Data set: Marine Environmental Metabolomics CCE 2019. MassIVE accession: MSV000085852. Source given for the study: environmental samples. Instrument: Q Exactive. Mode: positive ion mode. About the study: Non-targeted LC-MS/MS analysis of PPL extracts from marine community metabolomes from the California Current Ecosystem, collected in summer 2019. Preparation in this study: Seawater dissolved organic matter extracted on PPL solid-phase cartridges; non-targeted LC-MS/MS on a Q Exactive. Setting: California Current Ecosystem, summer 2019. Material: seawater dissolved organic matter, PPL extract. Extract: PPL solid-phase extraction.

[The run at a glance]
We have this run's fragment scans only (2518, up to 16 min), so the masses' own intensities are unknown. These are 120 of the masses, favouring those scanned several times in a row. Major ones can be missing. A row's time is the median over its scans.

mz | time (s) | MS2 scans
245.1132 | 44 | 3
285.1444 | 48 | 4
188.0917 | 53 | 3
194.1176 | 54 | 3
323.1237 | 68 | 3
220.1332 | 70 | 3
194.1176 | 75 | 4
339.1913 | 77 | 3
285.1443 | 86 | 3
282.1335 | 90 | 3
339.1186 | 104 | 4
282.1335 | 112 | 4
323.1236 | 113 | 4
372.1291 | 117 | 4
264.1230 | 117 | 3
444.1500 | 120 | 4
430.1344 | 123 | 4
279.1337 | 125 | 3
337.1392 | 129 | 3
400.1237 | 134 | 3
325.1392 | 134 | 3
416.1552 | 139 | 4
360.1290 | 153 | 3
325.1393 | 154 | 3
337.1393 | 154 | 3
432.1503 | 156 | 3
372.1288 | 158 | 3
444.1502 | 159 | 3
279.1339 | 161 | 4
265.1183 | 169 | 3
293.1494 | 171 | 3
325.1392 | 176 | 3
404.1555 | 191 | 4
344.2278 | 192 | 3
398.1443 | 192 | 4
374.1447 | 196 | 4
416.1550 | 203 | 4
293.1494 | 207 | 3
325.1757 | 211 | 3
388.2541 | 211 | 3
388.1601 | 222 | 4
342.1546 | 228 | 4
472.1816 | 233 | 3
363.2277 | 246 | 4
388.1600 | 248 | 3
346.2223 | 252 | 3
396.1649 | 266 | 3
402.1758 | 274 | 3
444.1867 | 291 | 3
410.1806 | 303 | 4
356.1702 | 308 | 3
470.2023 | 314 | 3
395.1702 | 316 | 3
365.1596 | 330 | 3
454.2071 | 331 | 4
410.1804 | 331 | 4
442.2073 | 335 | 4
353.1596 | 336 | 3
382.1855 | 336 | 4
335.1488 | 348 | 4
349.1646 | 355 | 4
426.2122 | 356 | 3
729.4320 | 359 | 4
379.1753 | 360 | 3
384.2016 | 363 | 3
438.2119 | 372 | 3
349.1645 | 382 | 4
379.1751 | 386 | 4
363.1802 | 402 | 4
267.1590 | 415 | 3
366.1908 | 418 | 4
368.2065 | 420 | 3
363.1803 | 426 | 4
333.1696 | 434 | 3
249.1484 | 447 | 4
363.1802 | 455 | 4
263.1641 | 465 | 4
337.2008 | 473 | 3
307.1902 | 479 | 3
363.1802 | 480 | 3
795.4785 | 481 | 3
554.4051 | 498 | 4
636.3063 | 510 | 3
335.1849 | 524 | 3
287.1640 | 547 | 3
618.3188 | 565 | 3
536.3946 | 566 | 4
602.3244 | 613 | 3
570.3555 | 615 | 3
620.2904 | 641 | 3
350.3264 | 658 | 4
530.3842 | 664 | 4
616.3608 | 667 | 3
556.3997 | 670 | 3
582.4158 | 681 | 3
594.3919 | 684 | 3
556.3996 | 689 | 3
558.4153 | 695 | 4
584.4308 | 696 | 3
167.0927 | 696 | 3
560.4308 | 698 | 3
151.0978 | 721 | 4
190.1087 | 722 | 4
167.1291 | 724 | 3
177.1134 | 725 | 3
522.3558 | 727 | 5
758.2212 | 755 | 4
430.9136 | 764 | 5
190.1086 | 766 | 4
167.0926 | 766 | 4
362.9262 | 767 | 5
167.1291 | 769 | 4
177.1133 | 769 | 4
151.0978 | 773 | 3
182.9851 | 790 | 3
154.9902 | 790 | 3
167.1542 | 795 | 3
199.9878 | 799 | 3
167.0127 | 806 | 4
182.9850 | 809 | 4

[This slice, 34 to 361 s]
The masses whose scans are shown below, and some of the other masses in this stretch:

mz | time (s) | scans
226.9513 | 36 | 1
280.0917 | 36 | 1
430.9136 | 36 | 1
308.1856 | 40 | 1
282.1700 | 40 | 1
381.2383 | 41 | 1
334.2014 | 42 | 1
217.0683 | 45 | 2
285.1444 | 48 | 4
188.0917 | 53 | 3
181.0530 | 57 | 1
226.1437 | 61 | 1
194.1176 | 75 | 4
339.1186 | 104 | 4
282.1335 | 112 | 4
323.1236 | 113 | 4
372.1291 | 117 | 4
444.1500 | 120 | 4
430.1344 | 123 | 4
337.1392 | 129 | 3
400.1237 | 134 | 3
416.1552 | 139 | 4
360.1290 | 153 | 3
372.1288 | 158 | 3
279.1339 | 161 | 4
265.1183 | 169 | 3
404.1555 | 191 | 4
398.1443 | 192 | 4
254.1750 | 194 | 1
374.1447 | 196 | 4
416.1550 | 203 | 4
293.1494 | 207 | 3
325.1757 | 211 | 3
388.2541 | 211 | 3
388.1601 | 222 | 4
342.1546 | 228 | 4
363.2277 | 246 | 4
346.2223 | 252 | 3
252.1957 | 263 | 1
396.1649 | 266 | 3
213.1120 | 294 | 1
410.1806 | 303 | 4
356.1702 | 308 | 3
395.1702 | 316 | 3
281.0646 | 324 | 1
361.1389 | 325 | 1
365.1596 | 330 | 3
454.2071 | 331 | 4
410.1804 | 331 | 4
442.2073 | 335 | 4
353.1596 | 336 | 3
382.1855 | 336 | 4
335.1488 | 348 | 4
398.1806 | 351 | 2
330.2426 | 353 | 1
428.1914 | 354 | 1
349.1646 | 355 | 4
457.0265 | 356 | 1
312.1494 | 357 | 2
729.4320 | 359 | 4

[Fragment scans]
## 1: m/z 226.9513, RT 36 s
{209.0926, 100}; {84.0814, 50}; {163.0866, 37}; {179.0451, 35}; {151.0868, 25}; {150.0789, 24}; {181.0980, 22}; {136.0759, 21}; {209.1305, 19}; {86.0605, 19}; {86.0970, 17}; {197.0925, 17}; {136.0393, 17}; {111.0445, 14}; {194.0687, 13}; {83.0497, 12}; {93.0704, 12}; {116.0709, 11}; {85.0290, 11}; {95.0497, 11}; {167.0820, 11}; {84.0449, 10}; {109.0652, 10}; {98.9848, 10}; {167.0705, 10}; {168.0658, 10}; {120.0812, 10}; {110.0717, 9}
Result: Reads as salt cluster ion. A better scan would help confirm this. Estimated probability 0.78.

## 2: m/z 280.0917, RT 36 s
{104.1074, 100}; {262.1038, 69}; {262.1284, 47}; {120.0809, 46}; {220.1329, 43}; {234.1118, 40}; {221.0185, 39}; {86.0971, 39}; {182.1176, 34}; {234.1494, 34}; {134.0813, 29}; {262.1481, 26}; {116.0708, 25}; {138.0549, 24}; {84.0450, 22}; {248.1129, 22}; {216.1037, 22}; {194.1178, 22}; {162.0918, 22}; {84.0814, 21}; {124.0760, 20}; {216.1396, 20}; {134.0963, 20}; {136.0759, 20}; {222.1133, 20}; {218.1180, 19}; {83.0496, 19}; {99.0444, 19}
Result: Ion formula C8H20NNaO6P+; adduct and structure open. A better scan would help confirm this.

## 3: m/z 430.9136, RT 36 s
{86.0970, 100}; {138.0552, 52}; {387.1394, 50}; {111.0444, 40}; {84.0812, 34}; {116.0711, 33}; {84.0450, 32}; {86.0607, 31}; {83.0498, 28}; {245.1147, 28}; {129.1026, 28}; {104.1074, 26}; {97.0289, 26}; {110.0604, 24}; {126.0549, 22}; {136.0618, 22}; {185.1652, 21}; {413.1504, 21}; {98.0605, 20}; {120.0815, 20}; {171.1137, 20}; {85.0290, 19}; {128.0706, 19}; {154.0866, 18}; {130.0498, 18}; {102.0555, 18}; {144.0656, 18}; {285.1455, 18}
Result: Reads as salt cluster ion. A better scan would help confirm this. Estimated probability 0.78.

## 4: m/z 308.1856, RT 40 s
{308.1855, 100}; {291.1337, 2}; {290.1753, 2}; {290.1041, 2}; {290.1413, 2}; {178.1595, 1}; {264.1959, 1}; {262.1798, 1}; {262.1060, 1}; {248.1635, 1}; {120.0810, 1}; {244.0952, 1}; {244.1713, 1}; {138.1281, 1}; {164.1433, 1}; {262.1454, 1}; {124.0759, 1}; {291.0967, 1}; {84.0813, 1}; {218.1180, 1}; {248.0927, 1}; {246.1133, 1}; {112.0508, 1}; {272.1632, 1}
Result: Best ion formula, uncertain: C17H26NO4+.

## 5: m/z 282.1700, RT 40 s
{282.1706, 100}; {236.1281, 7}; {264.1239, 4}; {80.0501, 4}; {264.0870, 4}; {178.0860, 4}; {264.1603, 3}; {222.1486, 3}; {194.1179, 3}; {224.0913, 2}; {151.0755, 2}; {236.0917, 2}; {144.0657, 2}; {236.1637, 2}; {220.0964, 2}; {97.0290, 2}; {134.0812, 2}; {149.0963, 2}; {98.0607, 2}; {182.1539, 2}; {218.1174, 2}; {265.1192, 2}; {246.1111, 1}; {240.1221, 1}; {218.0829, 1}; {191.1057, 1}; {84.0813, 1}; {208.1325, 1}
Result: Ion C15H24NO4+, likely [M+H]+ of C15H23NO4; structure open. Estimated probability 0.81.
Peak formulas, by exact mass:
- m/z 80.0501 C5H6N+
- m/z 84.0813 C5H10N+
- m/z 97.0290 C5H5O2+
- m/z 98.0607 C5H8NO+
- m/z 134.0812 C5H12NO3+
- m/z 144.0657 C6H10NO3+
- m/z 149.0963 C10H13O+
- m/z 151.0755 C9H11O2+
- m/z 178.0860 C10H12NO2+
- m/z 182.1539 C11H20NO+
- m/z 194.1179 C11H16NO2+
- m/z 218.1174 C13H16NO2+
- m/z 222.1486 C13H20NO2+
- m/z 236.1281 C13H18NO3+
- m/z 264.1603 C15H22NO3+
- m/z 282.1706 C15H24NO4+ precursor

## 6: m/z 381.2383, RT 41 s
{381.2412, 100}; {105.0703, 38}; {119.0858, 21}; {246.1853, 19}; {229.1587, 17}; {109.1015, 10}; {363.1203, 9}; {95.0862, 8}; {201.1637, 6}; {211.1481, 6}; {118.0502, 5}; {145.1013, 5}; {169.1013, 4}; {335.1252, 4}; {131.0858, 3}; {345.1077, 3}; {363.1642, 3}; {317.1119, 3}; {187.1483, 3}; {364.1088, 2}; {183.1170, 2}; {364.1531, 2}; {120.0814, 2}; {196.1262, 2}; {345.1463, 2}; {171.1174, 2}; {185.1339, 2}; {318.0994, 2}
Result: Best ion formula, uncertain: C20H33N2O5+. Another ion of the same compound would help confirm this. Estimated probability 0.83.
Peak formulas, by exact mass:
- m/z 95.0862 C7H11+
- m/z 105.0703 C8H9+
- m/z 109.1015 C8H13+
- m/z 118.0502 C4H8NO3+
- m/z 119.0858 C9H11+
- m/z 120.0814 C8H10N+
- m/z 131.0858 C10H11+
- m/z 169.1013 C13H13+
- m/z 171.1174 C13H15+
- m/z 183.1170 C14H15+
- m/z 185.1339 C14H17+
- m/z 187.1483 C14H19+
- m/z 201.1637 C15H21+
- m/z 229.1587 C16H21O+
- m/z 246.1853 C16H24NO+
- m/z 381.2412 C20H33N2O5+ precursor

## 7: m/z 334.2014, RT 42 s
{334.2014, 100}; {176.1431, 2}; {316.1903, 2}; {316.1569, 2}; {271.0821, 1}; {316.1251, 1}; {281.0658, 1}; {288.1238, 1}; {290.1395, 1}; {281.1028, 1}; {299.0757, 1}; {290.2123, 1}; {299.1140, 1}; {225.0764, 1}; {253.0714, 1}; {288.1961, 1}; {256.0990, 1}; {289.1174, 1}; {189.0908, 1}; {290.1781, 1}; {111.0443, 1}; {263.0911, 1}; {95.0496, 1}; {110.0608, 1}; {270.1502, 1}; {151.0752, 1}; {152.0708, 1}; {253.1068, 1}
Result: Best ion formula, uncertain: C19H28NO4+.

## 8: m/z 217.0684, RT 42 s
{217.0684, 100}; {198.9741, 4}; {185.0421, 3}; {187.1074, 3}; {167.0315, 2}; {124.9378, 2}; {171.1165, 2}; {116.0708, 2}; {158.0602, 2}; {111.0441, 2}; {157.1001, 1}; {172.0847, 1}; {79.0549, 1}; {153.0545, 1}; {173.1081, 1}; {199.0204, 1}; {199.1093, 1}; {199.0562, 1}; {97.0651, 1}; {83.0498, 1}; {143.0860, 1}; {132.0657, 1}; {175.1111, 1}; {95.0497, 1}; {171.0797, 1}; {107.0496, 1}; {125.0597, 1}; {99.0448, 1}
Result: Neutral losses: CH4O to 185.0421. Small ions: 143.0860 C11H11+, 107.0496 C7H7O+, 79.0549 C6H7+.

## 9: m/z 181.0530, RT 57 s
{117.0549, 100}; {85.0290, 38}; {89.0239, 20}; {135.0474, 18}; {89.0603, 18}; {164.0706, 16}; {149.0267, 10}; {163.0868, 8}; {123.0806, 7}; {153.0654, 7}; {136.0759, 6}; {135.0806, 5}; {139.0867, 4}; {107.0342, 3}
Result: Ion C6H13O4S+, likely [M+H]+ of C6H12O4S; structure open. Estimated probability 0.90.
Peak formulas, by exact mass:
- m/z 85.0290 C4H5O2+
- m/z 89.0239 C3H5O3+
- m/z 89.0603 C4H9O2+
- m/z 117.0549 C5H9O3+
- m/z 135.0474 C5H11O2S+
- m/z 149.0267 C5H9O3S+

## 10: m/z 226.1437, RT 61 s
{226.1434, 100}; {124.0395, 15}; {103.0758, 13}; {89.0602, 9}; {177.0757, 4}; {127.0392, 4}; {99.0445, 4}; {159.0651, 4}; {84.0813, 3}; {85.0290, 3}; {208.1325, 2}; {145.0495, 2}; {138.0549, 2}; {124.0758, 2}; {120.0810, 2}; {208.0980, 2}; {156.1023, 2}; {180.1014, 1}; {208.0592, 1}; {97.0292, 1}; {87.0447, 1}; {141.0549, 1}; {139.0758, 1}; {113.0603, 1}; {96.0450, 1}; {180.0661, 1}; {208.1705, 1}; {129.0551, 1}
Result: Level 4: C12H19NO3 | [M+H]+.
Peak formulas, by exact mass:
- m/z 84.0813 C5H10N+
- m/z 85.0290 C4H5O2+
- m/z 87.0447 C4H7O2+
- m/z 96.0450 C5H6NO+
- m/z 97.0292 C5H5O2+
- m/z 99.0445 C5H7O2+
- m/z 103.0758 C5H11O2+
- m/z 113.0603 C6H9O2+
- m/z 120.0810 C8H10N+
- m/z 124.0395 C6H6NO2+
- m/z 124.0758 C7H10NO+
- m/z 127.0392 C6H7O3+
- m/z 129.0551 C6H9O3+
- m/z 138.0549 C7H8NO2+
- m/z 139.0758 C8H11O2+
- m/z 141.0549 C7H9O3+
- m/z 156.1023 C8H14NO2+
- m/z 226.1434 C12H20NO3+ precursor

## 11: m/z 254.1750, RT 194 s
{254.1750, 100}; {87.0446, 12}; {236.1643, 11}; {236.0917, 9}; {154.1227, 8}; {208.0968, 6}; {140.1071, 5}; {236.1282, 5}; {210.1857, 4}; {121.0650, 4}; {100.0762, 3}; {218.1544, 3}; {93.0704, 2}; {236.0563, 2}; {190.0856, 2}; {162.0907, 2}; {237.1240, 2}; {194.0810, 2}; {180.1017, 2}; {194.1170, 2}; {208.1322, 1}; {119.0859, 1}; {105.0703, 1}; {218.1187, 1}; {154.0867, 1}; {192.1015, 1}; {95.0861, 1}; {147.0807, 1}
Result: Ion formula C14H24NO3+; adduct and structure open. Estimated probability 0.97.
Peak formulas, by exact mass:
- m/z 87.0446 C4H7O2+
- m/z 93.0704 C7H9+
- m/z 95.0861 C7H11+
- m/z 100.0762 C5H10NO+
- m/z 105.0703 C8H9+
- m/z 119.0859 C9H11+
- m/z 121.0650 C8H9O+
- m/z 140.1071 C8H14NO+
- m/z 154.0867 C8H12NO2+
- m/z 154.1227 C9H16NO+
- m/z 180.1017 C10H14NO2+
- m/z 192.1015 C11H14NO2+
- m/z 210.1857 C13H24NO+
- m/z 218.1544 C14H20NO+
- m/z 236.1643 C14H22NO2+
- m/z 254.1750 C14H24NO3+ precursor

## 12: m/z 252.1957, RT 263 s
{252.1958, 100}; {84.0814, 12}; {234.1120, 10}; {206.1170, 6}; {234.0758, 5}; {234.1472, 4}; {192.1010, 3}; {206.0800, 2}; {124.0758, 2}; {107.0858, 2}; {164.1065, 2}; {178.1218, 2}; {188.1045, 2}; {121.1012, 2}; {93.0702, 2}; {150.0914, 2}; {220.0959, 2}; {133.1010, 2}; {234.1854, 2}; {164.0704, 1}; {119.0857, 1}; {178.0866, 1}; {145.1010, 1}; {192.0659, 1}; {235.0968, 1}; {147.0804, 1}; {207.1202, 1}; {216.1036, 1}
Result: Ion formula C15H26NO2+; adduct and structure open.

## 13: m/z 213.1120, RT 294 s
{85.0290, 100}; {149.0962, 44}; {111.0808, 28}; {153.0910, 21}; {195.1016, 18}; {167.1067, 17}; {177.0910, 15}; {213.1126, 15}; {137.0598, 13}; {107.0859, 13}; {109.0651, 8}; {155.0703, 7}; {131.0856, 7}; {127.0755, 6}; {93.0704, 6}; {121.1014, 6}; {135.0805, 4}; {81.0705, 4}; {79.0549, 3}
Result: Ion C11H17O4+, likely [M+H]+ of C11H16O4; structure open. Estimated probability 0.98.
Peak formulas, by exact mass:
- m/z 85.0290 C4H5O2+
- m/z 93.0704 C7H9+
- m/z 107.0859 C8H11+
- m/z 109.0651 C7H9O+
- m/z 111.0808 C7H11O+
- m/z 121.1014 C9H13+
- m/z 127.0755 C7H11O2+
- m/z 131.0856 C10H11+
- m/z 135.0805 C9H11O+
- m/z 137.0598 C8H9O2+
- m/z 149.0962 C10H13O+
- m/z 153.0910 C9H13O2+
- m/z 155.0703 C8H11O3+
- m/z 167.1067 C10H15O2+
- m/z 177.0910 C11H13O2+
- m/z 195.1016 C11H15O3+
- m/z 213.1126 C11H17O4+ precursor

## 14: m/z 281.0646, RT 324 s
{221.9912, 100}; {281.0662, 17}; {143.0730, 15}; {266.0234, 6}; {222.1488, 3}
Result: Ion formula C13H18BrN2+; adduct and structure open. Estimated probability 0.99.
Ranked candidates for C13H18BrN2 [M]+:
- 2-(5-bromo-1H-indol-3-yl)ethyl-trimethylazanium, C[N+](C)(C)CCc1c[nH]c2ccc(Br)cc12 (0.07)
- C[N+](C)(C)CCc1c[nH]c2cc(Br)ccc12 (in silico) (0.06)
- other (0.87)
Peak formulas, by exact mass:
- m/z 143.0730 C10H9N+•
- m/z 221.9912 C10H9BrN+
- m/z 281.0662 C13H18BrN2+ precursor

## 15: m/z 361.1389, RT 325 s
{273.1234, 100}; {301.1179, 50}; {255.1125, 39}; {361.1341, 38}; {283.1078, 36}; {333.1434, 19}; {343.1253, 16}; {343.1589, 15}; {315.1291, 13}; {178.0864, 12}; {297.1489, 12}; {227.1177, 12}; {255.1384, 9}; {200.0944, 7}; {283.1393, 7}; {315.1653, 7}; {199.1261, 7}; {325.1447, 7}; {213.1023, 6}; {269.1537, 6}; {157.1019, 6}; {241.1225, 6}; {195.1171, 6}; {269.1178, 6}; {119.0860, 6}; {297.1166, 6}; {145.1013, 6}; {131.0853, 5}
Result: Ion C18H21N2O6+, likely [M+H]+ of C18H20N2O6; structure open.

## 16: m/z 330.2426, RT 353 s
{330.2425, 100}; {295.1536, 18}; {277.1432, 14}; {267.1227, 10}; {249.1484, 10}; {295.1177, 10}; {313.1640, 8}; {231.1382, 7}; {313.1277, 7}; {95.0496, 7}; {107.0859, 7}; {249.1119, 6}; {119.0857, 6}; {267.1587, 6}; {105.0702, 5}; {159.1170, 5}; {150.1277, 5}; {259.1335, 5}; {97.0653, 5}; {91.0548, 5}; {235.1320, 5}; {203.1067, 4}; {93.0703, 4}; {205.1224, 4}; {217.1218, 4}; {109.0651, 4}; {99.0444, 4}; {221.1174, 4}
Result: Small ions: 150.1277 C10H16N+, 119.0857 C9H11+, 109.0651 C7H9O+, 107.0859 C8H11+, 105.0702 C8H9+, 99.0444 C5H7O2+, 97.0653 C6H9O+, 95.0496 C6H7O+, 93.0703 C7H9+, 91.0548 C7H7+.

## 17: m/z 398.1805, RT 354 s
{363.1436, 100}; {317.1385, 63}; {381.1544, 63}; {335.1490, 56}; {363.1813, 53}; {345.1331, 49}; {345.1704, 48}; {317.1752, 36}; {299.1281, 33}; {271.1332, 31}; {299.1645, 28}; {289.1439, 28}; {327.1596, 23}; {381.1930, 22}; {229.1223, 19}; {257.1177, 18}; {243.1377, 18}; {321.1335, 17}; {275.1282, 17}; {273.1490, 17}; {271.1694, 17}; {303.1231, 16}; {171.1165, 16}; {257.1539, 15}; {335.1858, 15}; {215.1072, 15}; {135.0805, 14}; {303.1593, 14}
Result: Ion C19H28NO8+, likely [M+NH4]+ of C19H24O8; structure open. Estimated probability 0.96.
Peak formulas, by exact mass:
- m/z 135.0805 C9H11O+
- m/z 171.1165 C13H15+
- m/z 215.1072 C14H15O2+
- m/z 229.1223 C15H17O2+
- m/z 243.1377 C16H19O2+
- m/z 257.1177 C16H17O3+
- m/z 257.1539 C17H21O2+
- m/z 271.1332 C17H19O3+
- m/z 271.1694 C18H23O2+
- m/z 273.1490 C17H21O3+
- m/z 275.1282 C16H19O4+
- m/z 289.1439 C17H21O4+
- m/z 299.1281 C18H19O4+
- m/z 303.1231 C17H19O5+
- m/z 303.1593 C18H23O4+
- m/z 317.1385 C18H21O5+
- m/z 321.1335 C17H21O6+
- m/z 335.1490 C18H23O6+
- m/z 381.1544 C19H25O8+

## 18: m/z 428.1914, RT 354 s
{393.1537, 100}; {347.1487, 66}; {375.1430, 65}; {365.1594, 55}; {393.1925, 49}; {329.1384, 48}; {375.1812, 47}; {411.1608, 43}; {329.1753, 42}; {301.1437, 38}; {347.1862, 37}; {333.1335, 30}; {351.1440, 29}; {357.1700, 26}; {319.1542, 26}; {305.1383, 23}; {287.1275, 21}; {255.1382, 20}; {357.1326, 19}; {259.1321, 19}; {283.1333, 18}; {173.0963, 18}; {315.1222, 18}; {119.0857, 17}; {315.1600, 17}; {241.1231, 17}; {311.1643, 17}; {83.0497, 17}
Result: Ion C20H30NO9+, likely [M+NH4]+ of C20H26O9; structure open.

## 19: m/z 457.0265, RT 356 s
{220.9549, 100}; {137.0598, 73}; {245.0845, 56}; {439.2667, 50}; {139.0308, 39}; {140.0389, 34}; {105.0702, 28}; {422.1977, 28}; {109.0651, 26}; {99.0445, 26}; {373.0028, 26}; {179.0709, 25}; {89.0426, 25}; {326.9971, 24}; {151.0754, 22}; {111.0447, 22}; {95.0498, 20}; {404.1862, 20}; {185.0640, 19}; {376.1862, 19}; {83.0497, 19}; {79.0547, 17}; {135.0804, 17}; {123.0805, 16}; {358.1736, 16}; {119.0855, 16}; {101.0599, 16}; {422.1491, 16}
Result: Small ions: 135.0804 C9H11O+, 123.0805 C8H11O+, 119.0855 C9H11+, 111.0447 C6H7O2+, 109.0651 C7H9O+, 105.0702 C8H9+, 101.0599 C5H9O2+, 99.0445 C5H7O2+, 95.0498 C6H7O+, 83.0497 C5H7O+, 79.0547 C6H7+.

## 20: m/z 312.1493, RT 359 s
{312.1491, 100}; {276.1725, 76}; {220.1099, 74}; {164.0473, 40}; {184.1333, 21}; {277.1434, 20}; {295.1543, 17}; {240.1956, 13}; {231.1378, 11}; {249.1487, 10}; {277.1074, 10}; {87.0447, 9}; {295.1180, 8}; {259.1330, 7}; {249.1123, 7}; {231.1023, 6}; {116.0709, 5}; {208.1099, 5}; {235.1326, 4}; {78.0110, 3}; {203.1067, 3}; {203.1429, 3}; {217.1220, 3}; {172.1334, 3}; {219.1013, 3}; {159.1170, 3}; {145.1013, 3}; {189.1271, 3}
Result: Neutral losses: HCl to 276.1725. Small ions: 116.0709 C5H10NO2+, 87.0447 C4H7O2+.

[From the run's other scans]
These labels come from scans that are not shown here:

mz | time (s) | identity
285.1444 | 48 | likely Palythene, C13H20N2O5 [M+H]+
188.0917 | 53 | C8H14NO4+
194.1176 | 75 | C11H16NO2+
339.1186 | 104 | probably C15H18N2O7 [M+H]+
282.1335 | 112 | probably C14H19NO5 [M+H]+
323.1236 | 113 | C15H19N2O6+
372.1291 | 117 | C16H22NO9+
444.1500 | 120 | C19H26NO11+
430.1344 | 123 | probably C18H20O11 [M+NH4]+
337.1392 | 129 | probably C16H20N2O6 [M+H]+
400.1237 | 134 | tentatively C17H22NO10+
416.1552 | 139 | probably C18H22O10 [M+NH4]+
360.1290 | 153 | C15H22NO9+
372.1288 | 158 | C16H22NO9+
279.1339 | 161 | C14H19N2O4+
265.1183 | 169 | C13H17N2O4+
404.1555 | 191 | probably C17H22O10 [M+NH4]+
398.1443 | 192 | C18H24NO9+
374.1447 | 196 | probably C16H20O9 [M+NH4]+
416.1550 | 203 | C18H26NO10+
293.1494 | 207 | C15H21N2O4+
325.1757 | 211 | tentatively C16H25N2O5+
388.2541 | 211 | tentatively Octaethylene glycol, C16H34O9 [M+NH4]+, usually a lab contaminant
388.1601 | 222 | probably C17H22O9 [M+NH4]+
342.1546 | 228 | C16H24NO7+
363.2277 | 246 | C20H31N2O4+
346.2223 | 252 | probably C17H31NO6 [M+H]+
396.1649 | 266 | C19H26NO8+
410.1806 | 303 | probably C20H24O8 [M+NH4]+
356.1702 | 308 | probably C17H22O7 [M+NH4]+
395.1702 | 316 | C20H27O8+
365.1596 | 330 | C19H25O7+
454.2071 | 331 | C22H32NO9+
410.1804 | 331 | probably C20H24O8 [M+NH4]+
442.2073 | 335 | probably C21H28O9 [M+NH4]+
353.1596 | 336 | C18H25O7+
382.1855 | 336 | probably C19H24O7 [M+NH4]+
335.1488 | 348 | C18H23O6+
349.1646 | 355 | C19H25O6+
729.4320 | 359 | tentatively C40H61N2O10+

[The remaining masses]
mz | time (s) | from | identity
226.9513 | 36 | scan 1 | probably a salt cluster ion
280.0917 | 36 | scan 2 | probably C8H20NNaO6P+
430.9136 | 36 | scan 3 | probably a salt cluster ion
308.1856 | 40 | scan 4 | tentatively C17H26NO4+
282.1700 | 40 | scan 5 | probably C15H23NO4 [M+H]+
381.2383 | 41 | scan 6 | tentatively C20H33N2O5+
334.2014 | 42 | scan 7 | tentatively C19H28NO4+
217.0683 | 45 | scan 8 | no label
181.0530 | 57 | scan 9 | probably C6H12O4S [M+H]+
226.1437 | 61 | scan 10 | probably C12H19NO3 [M+H]+
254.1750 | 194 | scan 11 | C14H24NO3+
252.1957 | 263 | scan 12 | probably C15H26NO2+
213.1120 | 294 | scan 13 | probably C11H16O4 [M+H]+
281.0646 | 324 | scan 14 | C13H18BrN2+
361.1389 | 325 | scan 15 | probably C18H20N2O6 [M+H]+
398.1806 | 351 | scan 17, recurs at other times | probably C19H24O8 [M+NH4]+ (perhaps background, or a peak's tail)
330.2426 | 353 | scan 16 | no label
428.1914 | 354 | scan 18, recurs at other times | probably C20H26O9 [M+NH4]+ (perhaps background, or a peak's tail)
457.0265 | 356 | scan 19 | no label
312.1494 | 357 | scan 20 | no label